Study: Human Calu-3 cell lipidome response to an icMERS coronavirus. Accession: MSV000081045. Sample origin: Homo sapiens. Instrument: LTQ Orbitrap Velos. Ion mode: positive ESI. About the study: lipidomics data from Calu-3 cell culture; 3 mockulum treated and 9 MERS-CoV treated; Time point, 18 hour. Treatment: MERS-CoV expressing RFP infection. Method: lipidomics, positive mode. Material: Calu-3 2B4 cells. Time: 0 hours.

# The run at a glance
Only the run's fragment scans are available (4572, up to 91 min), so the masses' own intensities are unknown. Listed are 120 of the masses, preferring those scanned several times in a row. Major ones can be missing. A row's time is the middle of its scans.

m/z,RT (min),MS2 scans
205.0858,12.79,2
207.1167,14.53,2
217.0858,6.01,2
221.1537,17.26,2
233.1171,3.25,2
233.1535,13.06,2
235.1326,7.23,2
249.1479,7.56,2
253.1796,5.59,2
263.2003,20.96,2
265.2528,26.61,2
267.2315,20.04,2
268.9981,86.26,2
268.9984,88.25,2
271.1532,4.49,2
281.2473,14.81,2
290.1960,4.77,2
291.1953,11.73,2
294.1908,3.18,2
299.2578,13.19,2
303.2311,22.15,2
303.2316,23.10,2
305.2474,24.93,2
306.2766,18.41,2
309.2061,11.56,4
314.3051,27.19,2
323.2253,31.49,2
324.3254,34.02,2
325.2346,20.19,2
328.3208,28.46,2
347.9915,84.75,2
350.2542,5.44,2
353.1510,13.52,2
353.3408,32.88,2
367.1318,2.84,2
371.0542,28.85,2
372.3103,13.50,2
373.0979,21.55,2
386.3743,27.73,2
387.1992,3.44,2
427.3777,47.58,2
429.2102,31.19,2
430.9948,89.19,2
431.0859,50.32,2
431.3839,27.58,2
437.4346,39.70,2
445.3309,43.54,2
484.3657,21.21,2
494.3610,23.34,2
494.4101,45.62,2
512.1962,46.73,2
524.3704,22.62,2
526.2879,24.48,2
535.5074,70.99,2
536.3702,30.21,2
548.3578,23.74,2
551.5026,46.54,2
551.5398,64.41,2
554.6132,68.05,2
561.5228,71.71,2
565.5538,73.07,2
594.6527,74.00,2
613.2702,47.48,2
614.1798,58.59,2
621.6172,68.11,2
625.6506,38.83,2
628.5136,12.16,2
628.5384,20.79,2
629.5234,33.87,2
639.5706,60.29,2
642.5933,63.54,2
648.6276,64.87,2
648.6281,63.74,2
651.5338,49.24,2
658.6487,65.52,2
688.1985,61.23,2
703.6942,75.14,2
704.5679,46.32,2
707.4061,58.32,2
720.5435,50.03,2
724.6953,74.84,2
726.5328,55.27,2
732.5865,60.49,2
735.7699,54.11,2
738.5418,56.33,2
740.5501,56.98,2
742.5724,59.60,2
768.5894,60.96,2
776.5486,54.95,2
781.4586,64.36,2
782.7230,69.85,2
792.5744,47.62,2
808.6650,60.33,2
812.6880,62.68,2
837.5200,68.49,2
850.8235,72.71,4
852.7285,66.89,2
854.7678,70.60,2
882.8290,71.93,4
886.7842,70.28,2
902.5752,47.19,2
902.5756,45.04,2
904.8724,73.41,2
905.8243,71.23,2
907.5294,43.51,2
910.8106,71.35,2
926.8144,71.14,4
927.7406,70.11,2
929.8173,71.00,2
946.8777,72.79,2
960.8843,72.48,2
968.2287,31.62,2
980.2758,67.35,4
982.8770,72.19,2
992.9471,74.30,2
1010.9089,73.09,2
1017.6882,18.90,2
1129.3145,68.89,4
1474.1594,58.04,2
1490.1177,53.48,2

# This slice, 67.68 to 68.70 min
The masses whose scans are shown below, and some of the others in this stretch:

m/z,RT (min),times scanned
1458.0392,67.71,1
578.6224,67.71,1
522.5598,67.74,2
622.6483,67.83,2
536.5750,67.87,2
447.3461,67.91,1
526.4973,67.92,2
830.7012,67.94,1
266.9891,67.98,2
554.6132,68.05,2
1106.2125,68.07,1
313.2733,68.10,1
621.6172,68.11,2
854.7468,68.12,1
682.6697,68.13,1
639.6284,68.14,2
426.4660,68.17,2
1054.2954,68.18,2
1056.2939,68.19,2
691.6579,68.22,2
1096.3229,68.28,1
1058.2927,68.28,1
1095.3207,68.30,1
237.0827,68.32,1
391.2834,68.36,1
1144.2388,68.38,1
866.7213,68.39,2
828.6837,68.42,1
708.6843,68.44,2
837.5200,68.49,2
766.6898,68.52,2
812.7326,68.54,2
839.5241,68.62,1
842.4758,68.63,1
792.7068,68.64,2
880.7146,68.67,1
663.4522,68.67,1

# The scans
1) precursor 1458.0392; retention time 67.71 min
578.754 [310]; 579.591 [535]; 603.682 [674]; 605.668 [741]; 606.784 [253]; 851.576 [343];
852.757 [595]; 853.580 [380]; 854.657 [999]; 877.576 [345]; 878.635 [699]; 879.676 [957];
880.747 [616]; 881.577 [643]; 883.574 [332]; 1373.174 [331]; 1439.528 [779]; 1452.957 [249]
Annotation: Tentative composition C81H151O17P2+. Another ion of the same compound would help confirm this. Some main peaks are unassigned, so the spectrum may be mixed.

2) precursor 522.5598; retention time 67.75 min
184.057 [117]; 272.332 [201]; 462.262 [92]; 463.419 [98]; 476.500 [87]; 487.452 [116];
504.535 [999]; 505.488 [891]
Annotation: Tentative composition C35H72NO+. A better scan would help confirm this.

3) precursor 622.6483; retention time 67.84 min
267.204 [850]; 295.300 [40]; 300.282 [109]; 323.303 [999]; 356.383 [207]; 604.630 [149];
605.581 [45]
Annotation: Tentative composition C41H84NO2+. A better scan would help confirm this. Some main peaks are unassigned, so the spectrum may be mixed.

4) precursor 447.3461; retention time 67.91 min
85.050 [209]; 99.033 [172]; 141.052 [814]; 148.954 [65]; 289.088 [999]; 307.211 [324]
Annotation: Tentative composition C28H47O4+. A better scan would help confirm this. Some main peaks are unassigned, so the spectrum may be mixed.

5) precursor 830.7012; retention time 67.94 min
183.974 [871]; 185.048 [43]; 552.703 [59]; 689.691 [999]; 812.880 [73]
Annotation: Tentative composition C48H97NO7P+. A better scan would help confirm this.

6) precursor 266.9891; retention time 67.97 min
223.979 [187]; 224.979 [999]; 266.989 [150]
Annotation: Reads as inorganic or metal-containing ion. Confidence 0.80.

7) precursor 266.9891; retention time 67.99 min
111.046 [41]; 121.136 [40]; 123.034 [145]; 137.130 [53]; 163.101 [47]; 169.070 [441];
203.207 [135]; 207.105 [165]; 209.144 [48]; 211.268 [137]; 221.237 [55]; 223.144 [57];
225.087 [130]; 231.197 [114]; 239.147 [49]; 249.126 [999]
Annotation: Reads as inorganic or metal-containing ion. A better scan would help confirm this. Confidence 0.78.

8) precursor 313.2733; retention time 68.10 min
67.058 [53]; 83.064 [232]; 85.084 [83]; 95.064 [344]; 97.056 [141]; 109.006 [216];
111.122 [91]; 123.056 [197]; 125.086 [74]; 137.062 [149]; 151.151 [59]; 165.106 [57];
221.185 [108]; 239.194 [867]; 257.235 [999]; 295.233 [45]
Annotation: Tentative composition C19H37O3+. A better scan would help confirm this.

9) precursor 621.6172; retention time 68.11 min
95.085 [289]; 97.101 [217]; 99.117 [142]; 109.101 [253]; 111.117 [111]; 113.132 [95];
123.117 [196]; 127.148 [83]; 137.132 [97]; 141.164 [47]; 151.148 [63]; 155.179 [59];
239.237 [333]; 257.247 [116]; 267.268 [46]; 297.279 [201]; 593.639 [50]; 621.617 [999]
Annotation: Tentative formulas, best first: C41H81O3+ 0.84. Top candidate: [M+H]+ of C41H80O3. Under C41H81O3+: assigned product ions: 297.279 C19H37O2+, 267.268 C18H35O+, 257.247 C16H33O2+, 239.237 C16H31O+, 155.179 C11H23+, 151.148 C11H19+, 141.164 C10H21+, 137.132 C10H17+, 127.148 C9H19+, 123.117 C9H15+, 113.132 C8H17+, 111.117 C8H15+, 109.101 C8H13+, 99.117 C7H15+, 97.101 C7H13+, 95.085 C7H11+. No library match.

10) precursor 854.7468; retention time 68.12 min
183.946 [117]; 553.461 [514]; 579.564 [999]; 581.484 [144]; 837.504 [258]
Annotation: Composition C51H100NO8+; not identified further. A better scan would help confirm this.

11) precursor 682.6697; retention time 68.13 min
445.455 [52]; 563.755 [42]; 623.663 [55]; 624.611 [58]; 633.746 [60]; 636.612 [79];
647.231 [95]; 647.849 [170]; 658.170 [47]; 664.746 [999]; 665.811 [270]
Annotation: Reads as inorganic or metal-containing ion. Confidence 0.65.

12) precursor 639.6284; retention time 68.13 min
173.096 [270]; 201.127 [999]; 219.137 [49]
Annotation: Tentative formulas, best first: C41H83O4+ 0.72. Top candidate: [M+H]+ of C41H82O4. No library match.

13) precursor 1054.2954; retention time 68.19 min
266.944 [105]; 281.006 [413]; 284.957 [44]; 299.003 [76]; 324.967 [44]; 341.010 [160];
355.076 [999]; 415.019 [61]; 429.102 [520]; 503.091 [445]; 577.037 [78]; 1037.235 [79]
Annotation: Reads as siloxane background ion. A better scan would help confirm this. Confidence 0.93.

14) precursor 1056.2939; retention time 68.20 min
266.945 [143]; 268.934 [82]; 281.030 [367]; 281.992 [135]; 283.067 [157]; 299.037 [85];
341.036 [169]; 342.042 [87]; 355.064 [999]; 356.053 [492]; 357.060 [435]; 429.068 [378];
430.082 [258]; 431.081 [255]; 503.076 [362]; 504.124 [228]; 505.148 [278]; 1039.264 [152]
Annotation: Reads as siloxane background ion. A better scan would help confirm this. Confidence 0.93.

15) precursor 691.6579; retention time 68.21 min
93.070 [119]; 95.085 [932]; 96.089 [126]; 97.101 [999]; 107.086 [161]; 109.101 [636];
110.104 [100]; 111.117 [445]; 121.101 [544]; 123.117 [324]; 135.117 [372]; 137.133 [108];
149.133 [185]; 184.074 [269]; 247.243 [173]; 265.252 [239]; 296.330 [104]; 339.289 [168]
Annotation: Tentative composition C45H87O4+. Confidence 0.56.
Peak assignments: m/z 339.289 C21H39O3+; m/z 265.252 C18H33O+; m/z 247.243 C18H31+; m/z 149.133 C11H17+; m/z 137.133 C10H17+; m/z 135.117 C10H15+; m/z 123.117 C9H15+; m/z 121.101 C9H13+; m/z 111.117 C8H15+; m/z 109.101 C8H13+; m/z 107.086 C8H11+; m/z 97.101 C7H13+; m/z 95.085 C7H11+; m/z 93.070 C7H9+

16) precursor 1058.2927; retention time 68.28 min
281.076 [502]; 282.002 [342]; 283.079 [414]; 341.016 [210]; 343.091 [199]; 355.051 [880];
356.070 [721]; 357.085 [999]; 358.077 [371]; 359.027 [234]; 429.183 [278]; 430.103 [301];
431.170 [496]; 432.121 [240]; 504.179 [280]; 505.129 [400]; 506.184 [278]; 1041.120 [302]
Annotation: Reads as siloxane background ion. A better scan would help confirm this. Confidence 0.93.

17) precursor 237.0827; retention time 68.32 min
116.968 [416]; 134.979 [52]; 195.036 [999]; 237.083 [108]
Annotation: Reads as inorganic or metal-containing ion. Confidence 0.93.

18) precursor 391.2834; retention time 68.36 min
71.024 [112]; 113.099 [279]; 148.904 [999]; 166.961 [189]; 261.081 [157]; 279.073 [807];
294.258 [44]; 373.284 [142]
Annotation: Tentative composition C24H39O4+. A better scan would help confirm this. Some main peaks are unassigned, so the spectrum may be mixed.

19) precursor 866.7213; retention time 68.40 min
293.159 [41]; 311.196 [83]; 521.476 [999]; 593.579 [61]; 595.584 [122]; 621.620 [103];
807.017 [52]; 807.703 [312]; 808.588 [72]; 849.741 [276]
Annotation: Tentative composition C55H96NO6+.

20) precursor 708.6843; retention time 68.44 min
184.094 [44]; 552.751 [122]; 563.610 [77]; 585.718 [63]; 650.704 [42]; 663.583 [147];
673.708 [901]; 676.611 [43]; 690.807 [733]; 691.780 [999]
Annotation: Tentative composition C45H90NO4+. A better scan would help confirm this. Some main peaks are unassigned, so the spectrum may be mixed.

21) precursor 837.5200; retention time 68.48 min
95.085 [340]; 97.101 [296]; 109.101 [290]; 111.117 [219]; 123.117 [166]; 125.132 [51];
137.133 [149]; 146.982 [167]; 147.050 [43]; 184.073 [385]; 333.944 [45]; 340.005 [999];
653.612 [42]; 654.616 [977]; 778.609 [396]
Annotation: Small ions: 137.133 C10H17+, 125.132 C9H17+, 123.117 C9H15+, 111.117 C8H15+, 109.101 C8H13+, 97.101 C7H13+, 95.085 C7H11+. No formula scored well. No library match.

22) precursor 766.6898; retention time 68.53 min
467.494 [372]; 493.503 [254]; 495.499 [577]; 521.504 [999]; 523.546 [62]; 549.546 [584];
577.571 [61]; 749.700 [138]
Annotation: Composition C47H92NO6+; not identified further. A better scan would help confirm this.

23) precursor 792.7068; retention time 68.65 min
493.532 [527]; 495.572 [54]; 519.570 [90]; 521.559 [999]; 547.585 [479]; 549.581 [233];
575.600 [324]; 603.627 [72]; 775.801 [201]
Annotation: Tentative composition C49H94NO6+.

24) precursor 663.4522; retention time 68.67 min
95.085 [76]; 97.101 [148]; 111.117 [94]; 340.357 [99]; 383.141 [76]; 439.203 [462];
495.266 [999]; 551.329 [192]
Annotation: [M+H]+ of C42H63O4P; probably Tris(2,4-di-tert-butylphenyl)phosphate, CC(C)(C)c1ccc(OP(=O)(Oc2ccc(C(C)(C)C)cc2C(C)(C)C)Oc2ccc(C(C)(C)C)cc2C(C)(C)C)c(C(C)(C)C)c1 or a near isomer. Confidence 0.70.
Candidates for C42H63O4P [M+H]+, with the chance of each: Tris(2,4-di-tert-butylphenyl)phosphate, CC(C)(C)c1ccc(OP(=O)(Oc2ccc(C(C)(C)C)cc2C(C)(C)C)Oc2ccc(C(C)(C)C)cc2C(C)(C)C)c(C(C)(C)C)c1 37%; tris(3,5-ditert-butylphenyl) phosphate, CC(C)(C)c1cc(OP(=O)(Oc2cc(C(C)(C)C)cc(C(C)(C)C)c2)Oc2cc(C(C)(C)C)cc(C(C)(C)C)c2)cc(C(C)(C)C)c1 4%; other 59%
Peak assignments: m/z 551.329 C34H48O4P+ (C8H16 lost); m/z 495.266 C30H40O4P+ (C12H24 lost); m/z 439.203 C26H32O4P+; m/z 383.141 C22H24O4P+; m/z 111.117 C8H15+; m/z 97.101 C7H13+; m/z 95.085 C7H11+

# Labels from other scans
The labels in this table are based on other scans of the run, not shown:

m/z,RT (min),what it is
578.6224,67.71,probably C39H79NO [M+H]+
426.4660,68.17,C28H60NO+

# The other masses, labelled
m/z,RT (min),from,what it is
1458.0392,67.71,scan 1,tentatively C81H151O17P2+ (the spectrum may be mixed)
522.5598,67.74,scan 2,tentatively C35H72NO+
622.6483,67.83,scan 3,tentatively C41H84NO2+ (the spectrum may be mixed)
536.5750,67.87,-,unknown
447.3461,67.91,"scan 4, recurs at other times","tentatively C28H47O4+ (the spectrum may be mixed) (perhaps background, or a peak's tail)"
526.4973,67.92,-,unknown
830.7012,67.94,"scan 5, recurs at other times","tentatively C48H97NO7P+ (perhaps background, or a peak's tail)"
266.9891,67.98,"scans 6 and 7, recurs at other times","probably an inorganic or metal-containing ion (perhaps background, or a peak's tail)"
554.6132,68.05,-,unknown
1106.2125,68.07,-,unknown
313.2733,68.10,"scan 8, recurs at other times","tentatively C19H37O3+ (perhaps background, or a peak's tail)"
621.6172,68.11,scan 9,unknown
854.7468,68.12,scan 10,probably C51H100NO8+
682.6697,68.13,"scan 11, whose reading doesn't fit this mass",unknown
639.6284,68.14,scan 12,unknown
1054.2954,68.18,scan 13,probably a siloxane background ion
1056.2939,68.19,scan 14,probably a siloxane background ion
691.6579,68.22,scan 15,tentatively C45H87O4+
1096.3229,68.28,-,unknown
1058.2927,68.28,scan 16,probably a siloxane background ion
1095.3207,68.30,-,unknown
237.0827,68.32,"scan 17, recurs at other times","probably an inorganic or metal-containing ion (perhaps background, or a peak's tail)"
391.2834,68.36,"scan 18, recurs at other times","tentatively C24H39O4+ (the spectrum may be mixed) (perhaps background, or a peak's tail)"
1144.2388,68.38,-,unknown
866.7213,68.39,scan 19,tentatively C55H96NO6+
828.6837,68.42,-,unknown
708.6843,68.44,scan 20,tentatively C45H90NO4+ (the spectrum may be mixed)
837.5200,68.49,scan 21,unknown
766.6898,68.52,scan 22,probably C47H92NO6+
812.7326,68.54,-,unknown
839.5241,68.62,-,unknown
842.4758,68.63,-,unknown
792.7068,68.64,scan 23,tentatively C49H94NO6+
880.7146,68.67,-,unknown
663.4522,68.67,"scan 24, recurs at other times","likely Tris(2,4-di-tert-butylphenyl)phosphate or an isomer, C42H63O4P [M+H]+, usually a lab contaminant (perhaps background, or a peak's tail)"